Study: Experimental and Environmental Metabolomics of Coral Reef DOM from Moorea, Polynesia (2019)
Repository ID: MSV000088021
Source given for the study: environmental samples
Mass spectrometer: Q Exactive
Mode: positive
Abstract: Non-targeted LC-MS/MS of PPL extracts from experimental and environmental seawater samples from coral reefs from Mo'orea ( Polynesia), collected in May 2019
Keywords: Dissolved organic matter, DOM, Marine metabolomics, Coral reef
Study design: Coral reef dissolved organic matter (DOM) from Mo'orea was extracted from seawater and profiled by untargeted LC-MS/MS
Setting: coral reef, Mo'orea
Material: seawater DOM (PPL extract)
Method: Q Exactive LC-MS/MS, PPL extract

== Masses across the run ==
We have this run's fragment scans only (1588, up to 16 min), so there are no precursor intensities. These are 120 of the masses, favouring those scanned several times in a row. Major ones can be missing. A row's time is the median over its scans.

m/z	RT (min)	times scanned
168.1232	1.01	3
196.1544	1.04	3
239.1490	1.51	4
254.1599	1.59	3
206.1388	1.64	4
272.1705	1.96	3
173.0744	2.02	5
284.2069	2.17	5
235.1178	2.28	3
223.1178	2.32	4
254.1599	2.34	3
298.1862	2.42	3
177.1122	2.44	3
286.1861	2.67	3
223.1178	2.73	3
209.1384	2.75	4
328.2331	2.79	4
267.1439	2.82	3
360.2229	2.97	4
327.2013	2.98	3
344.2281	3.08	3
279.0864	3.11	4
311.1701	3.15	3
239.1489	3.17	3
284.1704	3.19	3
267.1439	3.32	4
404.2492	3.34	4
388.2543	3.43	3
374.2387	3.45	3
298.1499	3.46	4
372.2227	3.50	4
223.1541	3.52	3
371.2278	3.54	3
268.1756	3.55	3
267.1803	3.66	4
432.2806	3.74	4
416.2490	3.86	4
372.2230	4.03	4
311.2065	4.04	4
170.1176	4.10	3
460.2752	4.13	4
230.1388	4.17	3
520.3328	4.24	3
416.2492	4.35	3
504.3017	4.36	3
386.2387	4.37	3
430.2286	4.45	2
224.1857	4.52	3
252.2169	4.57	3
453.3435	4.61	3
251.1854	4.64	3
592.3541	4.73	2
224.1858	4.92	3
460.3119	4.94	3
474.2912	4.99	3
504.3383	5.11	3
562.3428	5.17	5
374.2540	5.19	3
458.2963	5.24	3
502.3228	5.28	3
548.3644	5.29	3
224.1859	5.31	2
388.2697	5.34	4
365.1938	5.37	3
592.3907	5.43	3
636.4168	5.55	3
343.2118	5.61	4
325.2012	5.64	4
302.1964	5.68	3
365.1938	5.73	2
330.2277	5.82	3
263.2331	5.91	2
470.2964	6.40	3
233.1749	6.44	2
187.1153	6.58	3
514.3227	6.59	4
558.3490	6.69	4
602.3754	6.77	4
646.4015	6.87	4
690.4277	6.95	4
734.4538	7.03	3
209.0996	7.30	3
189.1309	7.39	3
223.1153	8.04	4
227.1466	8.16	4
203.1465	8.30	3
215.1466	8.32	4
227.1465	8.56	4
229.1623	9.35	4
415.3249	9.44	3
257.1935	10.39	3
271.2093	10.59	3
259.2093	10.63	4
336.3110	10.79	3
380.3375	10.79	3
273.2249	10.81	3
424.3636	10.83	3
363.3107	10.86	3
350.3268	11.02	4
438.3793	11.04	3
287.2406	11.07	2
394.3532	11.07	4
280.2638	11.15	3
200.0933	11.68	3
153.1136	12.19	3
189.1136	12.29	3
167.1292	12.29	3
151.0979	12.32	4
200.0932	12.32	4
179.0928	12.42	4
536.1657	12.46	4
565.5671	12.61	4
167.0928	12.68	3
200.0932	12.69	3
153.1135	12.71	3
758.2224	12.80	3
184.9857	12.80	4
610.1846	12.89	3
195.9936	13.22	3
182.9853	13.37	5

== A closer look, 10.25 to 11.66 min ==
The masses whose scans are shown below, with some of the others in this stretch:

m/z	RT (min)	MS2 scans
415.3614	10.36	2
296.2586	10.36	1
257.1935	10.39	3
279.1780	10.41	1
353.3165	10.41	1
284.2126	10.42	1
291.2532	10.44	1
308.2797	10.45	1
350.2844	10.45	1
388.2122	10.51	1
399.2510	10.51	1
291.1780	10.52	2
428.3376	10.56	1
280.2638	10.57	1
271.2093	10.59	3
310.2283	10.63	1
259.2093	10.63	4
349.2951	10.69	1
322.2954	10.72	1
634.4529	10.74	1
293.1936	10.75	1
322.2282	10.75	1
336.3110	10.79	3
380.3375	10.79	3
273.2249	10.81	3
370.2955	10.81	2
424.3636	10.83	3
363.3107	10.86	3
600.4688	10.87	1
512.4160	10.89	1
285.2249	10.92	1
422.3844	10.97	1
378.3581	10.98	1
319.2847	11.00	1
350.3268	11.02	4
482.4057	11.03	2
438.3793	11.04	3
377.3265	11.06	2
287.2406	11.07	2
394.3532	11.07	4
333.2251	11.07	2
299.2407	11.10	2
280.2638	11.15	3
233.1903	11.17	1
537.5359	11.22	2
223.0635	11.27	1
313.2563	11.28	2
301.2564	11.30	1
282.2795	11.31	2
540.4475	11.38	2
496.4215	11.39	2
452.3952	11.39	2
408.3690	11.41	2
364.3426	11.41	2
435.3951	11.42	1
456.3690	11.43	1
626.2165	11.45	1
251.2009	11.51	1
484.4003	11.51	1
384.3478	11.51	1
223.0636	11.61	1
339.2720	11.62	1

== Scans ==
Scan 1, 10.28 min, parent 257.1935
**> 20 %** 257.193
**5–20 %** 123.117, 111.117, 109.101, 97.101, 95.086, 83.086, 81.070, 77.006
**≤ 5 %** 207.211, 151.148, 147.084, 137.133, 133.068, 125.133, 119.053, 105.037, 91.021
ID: Composition C15H29OS+; not identified further. Confidence 0.95.
Peak assignments: m/z 77.006 C2H5OS+; m/z 81.070 C6H9+; m/z 83.086 C6H11+; m/z 91.021 C3H7OS+; m/z 95.086 C7H11+; m/z 97.101 C7H13+; m/z 105.037 C4H9OS+; m/z 109.101 C8H13+; m/z 111.117 C8H15+; m/z 119.053 C5H11OS+; m/z 123.117 C9H15+; m/z 125.133 C9H17+; m/z 133.068 C6H13OS+; m/z 137.133 C10H17+; m/z 147.084 C7H15OS+; m/z 151.148 C11H19+; m/z 207.211 C15H27+ (H2OS lost); m/z 257.193 C15H29OS+ precursor

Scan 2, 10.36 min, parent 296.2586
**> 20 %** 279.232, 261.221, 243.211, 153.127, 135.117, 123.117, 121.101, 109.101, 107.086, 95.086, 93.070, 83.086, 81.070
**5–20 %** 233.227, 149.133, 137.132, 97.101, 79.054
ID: Composition C18H34NO2+; not identified further. Confidence 1.00.
Peak assignments: m/z 79.054 C6H7+; m/z 81.070 C6H9+; m/z 83.086 C6H11+; m/z 93.070 C7H9+; m/z 95.086 C7H11+; m/z 97.101 C7H13+; m/z 107.086 C8H11+; m/z 109.101 C8H13+; m/z 121.101 C9H13+; m/z 123.117 C9H15+; m/z 135.117 C10H15+; m/z 137.132 C10H17+; m/z 149.133 C11H17+; m/z 153.127 C10H17O+; m/z 233.227 C17H29+ (CH5NO2 lost); m/z 243.211 C18H27+ (2 H2O + NH3 lost); m/z 261.221 C18H29O+ (H2O + NH3 lost); m/z 279.232 C18H31O2+ (NH3 lost)

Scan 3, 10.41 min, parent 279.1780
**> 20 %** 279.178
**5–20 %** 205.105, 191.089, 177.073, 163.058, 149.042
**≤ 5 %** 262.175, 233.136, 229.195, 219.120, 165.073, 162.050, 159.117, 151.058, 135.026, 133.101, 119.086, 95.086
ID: Best ion formula, uncertain: C17H27OS+. Confidence 0.81.
Peak assignments: m/z 95.086 C7H11+; m/z 119.086 C9H11+; m/z 135.026 C8H7S+; m/z 149.042 C9H9S+; m/z 151.058 C9H11S+; m/z 159.117 C12H15+; m/z 163.058 C10H11S+; m/z 165.073 C10H13S+; m/z 177.073 C11H13S+; m/z 191.089 C12H15S+ (C5H12O lost); m/z 205.105 C13H17S+ (C4H10O lost); m/z 219.120 C14H19S+ (C3H8O lost); m/z 229.195 C17H25+ (H2OS lost); m/z 233.136 C15H21S+ (C2H6O lost); m/z 262.175 C17H26S+•; m/z 279.178 C17H27OS+ precursor

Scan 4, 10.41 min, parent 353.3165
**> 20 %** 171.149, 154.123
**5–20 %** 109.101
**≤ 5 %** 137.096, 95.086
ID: Likely formula C21H40N2O2 ([M+H]+, ion C21H41N2O2+). Confidence 0.89.
Peak assignments: m/z 109.101 C8H13+; m/z 154.123 C9H16NO+; m/z 171.149 C9H19N2O+

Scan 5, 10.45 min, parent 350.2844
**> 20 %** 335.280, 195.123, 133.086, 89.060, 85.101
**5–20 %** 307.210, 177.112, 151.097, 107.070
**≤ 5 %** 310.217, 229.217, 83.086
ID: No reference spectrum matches. No formula scored well. By mass alone: 107.070 C4H11O3+, 89.060 C4H9O2+, 85.101 C6H13+. Possible markers: 89.060 (polyethylene glycol unit).

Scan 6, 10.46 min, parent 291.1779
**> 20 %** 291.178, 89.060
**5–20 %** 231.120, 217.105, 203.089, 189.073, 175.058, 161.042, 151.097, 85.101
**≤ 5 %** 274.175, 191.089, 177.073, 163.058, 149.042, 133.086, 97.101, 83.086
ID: Best ion formula, uncertain: C18H27OS+. Confidence 0.90.
Peak assignments: m/z 83.086 C6H11+; m/z 85.101 C6H13+; m/z 97.101 C7H13+; m/z 149.042 C9H9S+; m/z 161.042 C10H9S+; m/z 163.058 C10H11S+; m/z 175.058 C11H11S+; m/z 177.073 C11H13S+; m/z 189.073 C12H13S+; m/z 191.089 C12H15S+; m/z 203.089 C13H15S+ (C5H12O lost); m/z 217.105 C14H17S+ (C4H10O lost); m/z 231.120 C15H19S+ (C3H8O lost); m/z 274.175 C18H26S+•; m/z 291.178 C18H27OS+ precursor

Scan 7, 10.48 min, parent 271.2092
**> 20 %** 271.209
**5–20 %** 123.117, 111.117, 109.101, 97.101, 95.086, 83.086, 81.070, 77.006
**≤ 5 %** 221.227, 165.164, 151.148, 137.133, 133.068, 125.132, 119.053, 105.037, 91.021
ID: Likely formula C16H30OS ([M+H]+, ion C16H31OS+). Confidence 0.88.
Peak assignments: m/z 77.006 C2H5OS+; m/z 81.070 C6H9+; m/z 83.086 C6H11+; m/z 91.021 C3H7OS+; m/z 95.086 C7H11+; m/z 97.101 C7H13+; m/z 105.037 C4H9OS+; m/z 109.101 C8H13+; m/z 111.117 C8H15+; m/z 119.053 C5H11OS+; m/z 123.117 C9H15+; m/z 125.132 C9H17+; m/z 133.068 C6H13OS+; m/z 137.133 C10H17+; m/z 151.148 C11H19+; m/z 165.164 C12H21+; m/z 221.227 C16H29+ (H2OS lost); m/z 271.209 C16H31OS+ precursor

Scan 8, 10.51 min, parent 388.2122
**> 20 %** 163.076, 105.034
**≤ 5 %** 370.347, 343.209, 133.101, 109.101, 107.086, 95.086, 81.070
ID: Composition C22H30NO5+; not identified further. Confidence 0.98.
Peak assignments: m/z 95.086 C7H11+; m/z 105.034 C7H5O+; m/z 109.101 C8H13+; m/z 163.076 C10H11O2+

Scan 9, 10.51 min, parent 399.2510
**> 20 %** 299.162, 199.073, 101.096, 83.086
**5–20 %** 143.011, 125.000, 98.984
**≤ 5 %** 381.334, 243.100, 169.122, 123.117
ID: Putatively Tri(butoxyethyl)phosphate (C18H39O7P, [M+H]+): CCCCOCCOP(=O)(OCCOCCCC)OCCOCCCC. (Organic acids and derivatives > Organic phosphoric acids and derivatives).
Peak assignments: m/z 83.086 C6H11+; m/z 98.984 H4O4P+; m/z 101.096 C6H13O+ from *CCOCCCC; m/z 125.000 C2H6O4P+; m/z 143.011 C2H8O5P+; m/z 199.073 C6H16O5P+; m/z 243.100 C8H20O6P+; m/z 299.162 C12H28O6P+ from *OP(=O)(OCCOCCCC)OCCOCCCC

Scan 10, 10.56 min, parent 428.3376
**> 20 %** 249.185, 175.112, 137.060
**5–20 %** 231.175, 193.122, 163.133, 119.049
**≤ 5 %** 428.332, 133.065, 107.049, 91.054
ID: Likely formula C24H42O5 ([M+NH4]+, ion C24H46NO5+). A better scan would help confirm this. Confidence 0.90.
Ranked candidates for C24H42O5 [M+NH4]+: CCCCCCCCCCc1ccc(OCCOCCOCCOCCO)cc1 (in silico): 0.11; none of these: 0.89
Peak assignments: m/z 119.049 C8H7O+; m/z 137.060 C8H9O2+; m/z 163.133 C8H19O3+; m/z 175.112 C12H15O+; m/z 193.122 C12H17O2+; m/z 231.175 C16H23O+; m/z 428.332 C24H46NO5+ precursor

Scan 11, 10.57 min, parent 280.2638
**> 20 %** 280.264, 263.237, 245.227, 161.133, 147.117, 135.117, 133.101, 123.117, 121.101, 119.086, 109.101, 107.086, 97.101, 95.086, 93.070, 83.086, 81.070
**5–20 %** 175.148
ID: Composition C18H34NO+; not identified further. Confidence 0.99. Likely class: Fatty Acyls.
Peak assignments: m/z 81.070 C6H9+; m/z 83.086 C6H11+; m/z 93.070 C7H9+; m/z 95.086 C7H11+; m/z 97.101 C7H13+; m/z 107.086 C8H11+; m/z 109.101 C8H13+; m/z 119.086 C9H11+; m/z 121.101 C9H13+; m/z 123.117 C9H15+; m/z 135.117 C10H15+; m/z 147.117 C11H15+; m/z 245.227 C18H29+ (H2O + NH3 lost); m/z 263.237 C18H31O+ (NH3 lost); m/z 280.264 C18H34NO+ precursor

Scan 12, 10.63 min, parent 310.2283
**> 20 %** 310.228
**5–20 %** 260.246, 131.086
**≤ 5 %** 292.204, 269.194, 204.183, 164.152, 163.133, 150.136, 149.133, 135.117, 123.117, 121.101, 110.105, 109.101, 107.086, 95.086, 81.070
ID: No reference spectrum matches. No formula scored well. By mass alone: 149.133 C11H17+, 135.117 C10H15+, 131.086 C10H11+, 123.117 C9H15+, 121.101 C9H13+, 109.101 C8H13+, 107.086 C8H11+, 95.086 C7H11+, 81.070 C6H9+.

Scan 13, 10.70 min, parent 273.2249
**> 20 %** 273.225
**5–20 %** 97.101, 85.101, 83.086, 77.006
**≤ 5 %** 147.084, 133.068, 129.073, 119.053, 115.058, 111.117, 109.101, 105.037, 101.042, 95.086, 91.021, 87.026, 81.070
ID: Likely formula C16H32OS ([M+H]+, ion C16H33OS+). Confidence 0.90.
Peak assignments: m/z 77.006 C2H5OS+; m/z 81.070 C6H9+; m/z 83.086 C6H11+; m/z 85.101 C6H13+; m/z 87.026 C4H7S+; m/z 91.021 C3H7OS+; m/z 95.086 C7H11+; m/z 97.101 C7H13+; m/z 101.042 C5H9S+; m/z 105.037 C4H9OS+; m/z 109.101 C8H13+; m/z 111.117 C8H15+; m/z 115.058 C6H11S+; m/z 119.053 C5H11OS+; m/z 129.073 C7H13S+; m/z 133.068 C6H13OS+; m/z 147.084 C7H15OS+; m/z 273.225 C16H33OS+ precursor

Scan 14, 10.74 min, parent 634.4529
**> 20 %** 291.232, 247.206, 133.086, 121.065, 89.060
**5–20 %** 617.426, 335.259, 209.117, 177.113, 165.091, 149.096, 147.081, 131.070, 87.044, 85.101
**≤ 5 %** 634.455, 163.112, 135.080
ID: [M+NH4]+, C33H60O10, CCCCCCCCCc1ccc(OCCOCCOCCOCCOCCOCCOCCOCCOCCO)cc1, Nonoxynol-9 [level 2]. Class: Benzenoids > Phenol ethers.
Peak assignments: m/z 85.101 C6H13+ from *CCCCCC; m/z 87.044 C4H7O2+; m/z 89.060 C4H9O2+ from *CCOCCO; m/z 121.065 C8H9O+; m/z 131.070 C6H11O3+; m/z 135.080 C9H11O+; m/z 147.081 C10H11O+; m/z 149.096 C10H13O+; m/z 163.112 C11H15O+; m/z 165.091 C10H13O2+; m/z 177.113 C8H17O4+ from *CCOCCOCCOCCO; m/z 209.117 C12H17O3+; m/z 247.206 C17H27O+ from *CCOc1ccc(CCCCCCCCC)cc1; m/z 291.232 C19H31O2+ from *CCOCCOc1ccc(CCCCCCCCC)cc1; m/z 335.259 C21H35O3+ from *CCOCCOCCOc1ccc(CCCCCCCCC)cc1; m/z 617.426 C33H61O10+ (NH3 lost); m/z 634.455 C33H64NO10+ precursor

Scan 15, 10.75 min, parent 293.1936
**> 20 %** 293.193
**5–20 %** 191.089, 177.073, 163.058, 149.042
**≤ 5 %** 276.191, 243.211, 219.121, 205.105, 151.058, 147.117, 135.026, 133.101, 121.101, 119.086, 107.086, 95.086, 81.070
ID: Composition C18H29OS+; not identified further. Confidence 0.96.
Peak assignments: m/z 81.070 C6H9+; m/z 95.086 C7H11+; m/z 107.086 C8H11+; m/z 119.086 C9H11+; m/z 121.101 C9H13+; m/z 135.026 C8H7S+; m/z 147.117 C11H15+; m/z 149.042 C9H9S+; m/z 151.058 C9H11S+; m/z 163.058 C10H11S+; m/z 177.073 C11H13S+; m/z 191.089 C12H15S+; m/z 205.105 C13H17S+ (C5H12O lost); m/z 219.121 C14H19S+ (C4H10O lost); m/z 243.211 C18H27+ (H2OS lost); m/z 276.191 C18H28S+•; m/z 293.193 C18H29OS+ precursor

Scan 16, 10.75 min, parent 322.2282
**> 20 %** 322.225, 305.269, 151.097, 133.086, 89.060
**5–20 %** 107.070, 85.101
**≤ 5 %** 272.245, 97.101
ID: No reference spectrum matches. No formula scored well. By mass alone: 107.070 C4H11O3+, 89.060 C4H9O2+, 85.101 C6H13+. Possible markers: 89.060 (polyethylene glycol unit).

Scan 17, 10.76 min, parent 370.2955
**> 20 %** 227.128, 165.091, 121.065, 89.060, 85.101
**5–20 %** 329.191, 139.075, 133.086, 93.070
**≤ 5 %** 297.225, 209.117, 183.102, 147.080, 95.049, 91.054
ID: Likely formula C21H36O4 ([M+NH4]+, ion C21H40NO4+). Confidence 0.99. Likely class: Phenol ethers.
Ranked candidates for C21H36O4 [M+NH4]+: CCCCCCC(C)(C)c1ccc(OCCOCCOCCO)cc1: 0.29; none of these: 0.71
Peak assignments: m/z 85.101 C6H13+; m/z 93.070 C7H9+; m/z 95.049 C6H7O+; m/z 121.065 C8H9O+; m/z 139.075 C8H11O2+; m/z 147.080 C10H11O+; m/z 165.091 C10H13O2+; m/z 227.128 C12H19O4+

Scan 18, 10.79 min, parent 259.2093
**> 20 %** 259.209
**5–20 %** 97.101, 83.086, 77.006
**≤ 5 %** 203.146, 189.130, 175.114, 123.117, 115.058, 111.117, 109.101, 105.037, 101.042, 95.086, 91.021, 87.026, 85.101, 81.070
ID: Likely formula C15H30OS ([M+H]+, ion C15H31OS+). Confidence 0.92.
Peak assignments: m/z 77.006 C2H5OS+; m/z 81.070 C6H9+; m/z 83.086 C6H11+; m/z 85.101 C6H13+; m/z 87.026 C4H7S+; m/z 91.021 C3H7OS+; m/z 95.086 C7H11+; m/z 97.101 C7H13+; m/z 101.042 C5H9S+; m/z 105.037 C4H9OS+; m/z 109.101 C8H13+; m/z 111.117 C8H15+; m/z 115.058 C6H11S+; m/z 123.117 C9H15+; m/z 189.130 C10H21OS+ (C5H10 lost); m/z 203.146 C11H23OS+ (C4H8 lost); m/z 259.209 C15H31OS+ precursor

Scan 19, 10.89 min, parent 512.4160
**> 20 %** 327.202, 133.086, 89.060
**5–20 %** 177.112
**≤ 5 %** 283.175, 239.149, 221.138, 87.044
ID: Likely formula C26H54O8 ([M+NH4]+, ion C26H58NO8+). Confidence 0.96. Likely class: Organooxygen compounds.
Peak assignments: m/z 89.060 C4H9O2+; m/z 177.112 C8H17O4+; m/z 239.149 C10H23O6+; m/z 283.175 C12H27O7+; m/z 327.202 C14H31O8+

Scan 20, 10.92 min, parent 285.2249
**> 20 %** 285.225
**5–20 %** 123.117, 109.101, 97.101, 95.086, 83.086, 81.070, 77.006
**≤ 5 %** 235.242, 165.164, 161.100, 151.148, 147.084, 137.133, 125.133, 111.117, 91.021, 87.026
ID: Likely formula C17H32OS ([M+H]+, ion C17H33OS+). Confidence 0.91.
Peak assignments: m/z 77.006 C2H5OS+; m/z 81.070 C6H9+; m/z 83.086 C6H11+; m/z 87.026 C4H7S+; m/z 91.021 C3H7OS+; m/z 95.086 C7H11+; m/z 97.101 C7H13+; m/z 109.101 C8H13+; m/z 111.117 C8H15+; m/z 123.117 C9H15+; m/z 125.133 C9H17+; m/z 137.133 C10H17+; m/z 147.084 C7H15OS+; m/z 151.148 C11H19+; m/z 161.100 C8H17OS+; m/z 165.164 C12H21+; m/z 235.242 C17H31+ (H2OS lost); m/z 285.225 C17H33OS+ precursor

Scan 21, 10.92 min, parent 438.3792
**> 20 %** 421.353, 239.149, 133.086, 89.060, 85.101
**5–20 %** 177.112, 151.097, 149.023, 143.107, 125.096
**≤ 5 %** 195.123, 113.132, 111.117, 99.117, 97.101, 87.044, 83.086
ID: Likely formula C23H48O6 ([M+NH4]+, ion C23H52NO6+). Confidence 0.99. Likely class: Organooxygen compounds.
Peak assignments: m/z 85.101 C6H13+; m/z 125.096 C8H13O+; m/z 143.107 C8H15O2+; m/z 151.097 C6H15O4+; m/z 195.123 C8H19O5+; m/z 239.149 C10H23O6+; m/z 421.353 C23H49O6+ (NH3 lost)

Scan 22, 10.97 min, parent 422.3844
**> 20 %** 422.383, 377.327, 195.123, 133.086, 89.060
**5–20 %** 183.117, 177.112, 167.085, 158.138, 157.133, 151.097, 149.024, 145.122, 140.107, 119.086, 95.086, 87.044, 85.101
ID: Likely formula C23H48O5 ([M+NH4]+, ion C23H52NO5+). Confidence 0.93.
Ranked candidates for C23H48O5 [M+NH4]+: 2-[2-[2-(2-pentadecoxyethoxy)ethoxy]ethoxy]ethanol, CCCCCCCCCCCCCCCOCCOCCOCCOCCO: 0.45; CCCCCCCCCCCC(C)CCOCCOCCOCCOCCO (in silico): 0.03; none of these: 0.52
Peak assignments: m/z 85.101 C6H13+; m/z 87.044 C4H7O2+; m/z 95.086 C7H11+; m/z 119.086 C9H11+; m/z 145.122 C8H17O2+; m/z 151.097 C6H15O4+; m/z 195.123 C8H19O5+; m/z 377.327 C21H45O5+ (C2H7N lost); m/z 422.383 C23H52NO5+ precursor

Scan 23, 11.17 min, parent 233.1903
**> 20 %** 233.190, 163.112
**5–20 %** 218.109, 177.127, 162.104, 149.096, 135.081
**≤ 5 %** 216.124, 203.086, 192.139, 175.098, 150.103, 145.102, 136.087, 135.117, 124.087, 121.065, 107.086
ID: Composition C16H25O+; not identified further. Confidence 0.93.
Peak assignments: m/z 107.086 C8H11+; m/z 121.065 C8H9O+; m/z 135.081 C9H11O+ (C7H14 lost); m/z 135.117 C10H15+ (C6H10O lost); m/z 145.102 C11H13+ (C5H12O lost); m/z 149.096 C10H13O+ (C6H12 lost); m/z 150.103 C10H14O+•; m/z 162.104 C11H14O+•; m/z 163.112 C11H15O+ (C5H10 lost); m/z 177.127 C12H17O+ (C4H8 lost); m/z 233.190 C16H25O+ precursor

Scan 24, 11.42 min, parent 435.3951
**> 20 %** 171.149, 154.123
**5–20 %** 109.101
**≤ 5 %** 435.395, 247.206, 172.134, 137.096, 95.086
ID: Composition C27H51N2O2+; not identified further. Confidence 1.00.
Peak assignments: m/z 109.101 C8H13+; m/z 154.123 C9H16NO+; m/z 171.149 C9H19N2O+; m/z 435.395 C27H51N2O2+ precursor

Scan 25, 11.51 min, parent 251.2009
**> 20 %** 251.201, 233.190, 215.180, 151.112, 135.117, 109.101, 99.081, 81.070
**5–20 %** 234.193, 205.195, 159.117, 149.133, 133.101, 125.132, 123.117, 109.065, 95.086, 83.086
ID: Composition C16H27O2+; not identified further. Confidence 1.00.
Peak assignments: m/z 81.070 C6H9+; m/z 83.086 C6H11+; m/z 95.086 C7H11+; m/z 99.081 C6H11O+; m/z 109.065 C7H9O+; m/z 109.101 C8H13+; m/z 123.117 C9H15+; m/z 125.132 C9H17+; m/z 135.117 C10H15+; m/z 149.133 C11H17+; m/z 151.112 C10H15O+; m/z 205.195 C15H25+ (CH2O2 lost); m/z 215.180 C16H23+ (2 H2O lost); m/z 233.190 C16H25O+ (H2O lost); m/z 251.201 C16H27O2+ precursor

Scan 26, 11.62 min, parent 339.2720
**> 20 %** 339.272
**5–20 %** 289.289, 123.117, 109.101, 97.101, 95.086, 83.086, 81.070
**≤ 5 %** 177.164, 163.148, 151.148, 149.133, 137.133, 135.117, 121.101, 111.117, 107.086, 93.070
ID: Precursor ion composition C21H39OS+; no structure assigned.
Peak assignments: m/z 81.070 C6H9+; m/z 83.086 C6H11+; m/z 93.070 C7H9+; m/z 95.086 C7H11+; m/z 97.101 C7H13+; m/z 107.086 C8H11+; m/z 109.101 C8H13+; m/z 111.117 C8H15+; m/z 121.101 C9H13+; m/z 123.117 C9H15+; m/z 135.117 C10H15+; m/z 137.133 C10H17+; m/z 149.133 C11H17+; m/z 151.148 C11H19+; m/z 163.148 C12H19+; m/z 177.164 C13H21+; m/z 289.289 C21H37+ (H2OS lost); m/z 339.272 C21H39OS+ precursor

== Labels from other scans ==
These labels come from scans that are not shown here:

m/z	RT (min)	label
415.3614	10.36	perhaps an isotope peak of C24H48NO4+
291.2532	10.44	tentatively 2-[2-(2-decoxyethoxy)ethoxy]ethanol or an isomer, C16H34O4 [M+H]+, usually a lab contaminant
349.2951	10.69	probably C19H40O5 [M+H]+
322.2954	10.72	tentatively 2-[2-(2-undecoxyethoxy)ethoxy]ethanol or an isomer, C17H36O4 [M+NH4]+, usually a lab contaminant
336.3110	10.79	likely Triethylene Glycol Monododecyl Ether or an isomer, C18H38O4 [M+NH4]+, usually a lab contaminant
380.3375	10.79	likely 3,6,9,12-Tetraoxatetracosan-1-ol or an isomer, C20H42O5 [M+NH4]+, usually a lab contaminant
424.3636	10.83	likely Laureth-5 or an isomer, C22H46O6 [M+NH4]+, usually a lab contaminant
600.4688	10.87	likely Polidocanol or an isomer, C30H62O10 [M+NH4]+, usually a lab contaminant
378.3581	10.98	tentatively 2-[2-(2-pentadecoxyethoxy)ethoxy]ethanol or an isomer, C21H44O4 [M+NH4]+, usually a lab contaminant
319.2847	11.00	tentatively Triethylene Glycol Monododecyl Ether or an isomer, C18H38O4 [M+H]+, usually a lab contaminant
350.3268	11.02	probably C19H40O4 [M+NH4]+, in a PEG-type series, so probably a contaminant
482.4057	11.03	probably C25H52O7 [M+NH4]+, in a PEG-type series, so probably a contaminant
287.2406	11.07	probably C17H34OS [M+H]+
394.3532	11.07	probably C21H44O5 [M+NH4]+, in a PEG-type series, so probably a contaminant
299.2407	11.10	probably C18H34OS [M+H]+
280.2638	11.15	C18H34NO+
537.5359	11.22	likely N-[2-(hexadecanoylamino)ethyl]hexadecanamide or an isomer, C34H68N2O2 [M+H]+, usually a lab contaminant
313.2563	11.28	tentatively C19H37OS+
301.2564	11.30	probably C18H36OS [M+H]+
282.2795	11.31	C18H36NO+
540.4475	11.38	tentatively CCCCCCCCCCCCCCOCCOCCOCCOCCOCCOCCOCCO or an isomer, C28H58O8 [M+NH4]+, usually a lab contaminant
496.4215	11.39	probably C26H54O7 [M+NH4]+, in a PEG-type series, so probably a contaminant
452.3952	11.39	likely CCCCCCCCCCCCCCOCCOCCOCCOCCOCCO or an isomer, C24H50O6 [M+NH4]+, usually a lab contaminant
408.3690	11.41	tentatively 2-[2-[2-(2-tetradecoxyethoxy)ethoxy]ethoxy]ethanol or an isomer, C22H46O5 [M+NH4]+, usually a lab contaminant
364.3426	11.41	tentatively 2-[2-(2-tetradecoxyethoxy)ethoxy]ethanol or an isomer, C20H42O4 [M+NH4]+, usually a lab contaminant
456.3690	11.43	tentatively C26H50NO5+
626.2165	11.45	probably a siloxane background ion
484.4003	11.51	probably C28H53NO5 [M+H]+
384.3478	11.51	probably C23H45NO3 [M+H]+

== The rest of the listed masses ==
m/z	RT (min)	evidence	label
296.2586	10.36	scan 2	C18H34NO2+
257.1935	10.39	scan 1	C15H29OS+
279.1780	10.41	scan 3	tentatively C17H27OS+
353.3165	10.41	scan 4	probably C21H40N2O2 [M+H]+
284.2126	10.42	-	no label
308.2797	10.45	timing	probably [M+NH4]+ of the molecule that gives 291.2532 (tentatively 2-[2-(2-decoxyethoxy)ethoxy]ethanol or an isomer), usually a lab contaminant
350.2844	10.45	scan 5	no label
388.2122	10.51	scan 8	C22H30NO5+
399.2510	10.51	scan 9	putatively Tri(butoxyethyl)phosphate, C18H39O7P [M+H]+, usually a lab contaminant
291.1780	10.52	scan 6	tentatively C18H27OS+
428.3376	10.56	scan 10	probably C24H42O5 [M+NH4]+
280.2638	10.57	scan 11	C18H34NO+
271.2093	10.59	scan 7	probably C16H30OS [M+H]+
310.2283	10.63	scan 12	no label
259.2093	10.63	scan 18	probably C15H30OS [M+H]+
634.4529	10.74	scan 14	putatively Nonoxynol-9, C33H60O10 [M+NH4]+, usually a lab contaminant
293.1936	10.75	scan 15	C18H29OS+
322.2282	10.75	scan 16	no label
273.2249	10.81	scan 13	probably C16H32OS [M+H]+
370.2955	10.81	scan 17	probably C21H36O4 [M+NH4]+, in a PEG-type series, so probably a contaminant
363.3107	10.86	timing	probably [M+H]+ of the molecule that gives 380.3375 (likely 3,6,9,12-Tetraoxatetracosan-1-ol or an isomer), usually a lab contaminant
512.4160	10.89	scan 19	probably C26H54O8 [M+NH4]+, in a PEG-type series, so probably a contaminant
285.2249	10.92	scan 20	probably C17H32OS [M+H]+
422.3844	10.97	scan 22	probably C23H48O5 [M+NH4]+
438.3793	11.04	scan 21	probably C23H48O6 [M+NH4]+, in a PEG-type series, so probably a contaminant
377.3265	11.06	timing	probably [M+H]+ of the molecule that gives 394.3532 (C21H44O5), in a PEG-type series, so probably a contaminant
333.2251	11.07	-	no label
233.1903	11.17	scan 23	C16H25O+
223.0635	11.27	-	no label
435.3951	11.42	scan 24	C27H51N2O2+
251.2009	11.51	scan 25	C16H27O2+
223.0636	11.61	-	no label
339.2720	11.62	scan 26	C21H39OS+

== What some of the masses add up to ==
- At 10.44 min, 2 masses probably come from one molecule, tentatively 2-[2-(2-decoxyethoxy)ethoxy]ethanol or an isomer (C16H34O4), usually a lab contaminant: 291.2532 [M+H]+ and 308.2797 [M+NH4]+.
- At 10.79 min, 2 masses probably come from one molecule, likely 3,6,9,12-Tetraoxatetracosan-1-ol or an isomer (C20H42O5), usually a lab contaminant: 380.3375 [M+NH4]+ and 363.3107 [M+H]+.
- At 11.07 min, 2 masses probably come from one molecule, C21H44O5, in a PEG-type series, so probably a contaminant: 394.3532 [M+NH4]+ and 377.3265 [M+H]+.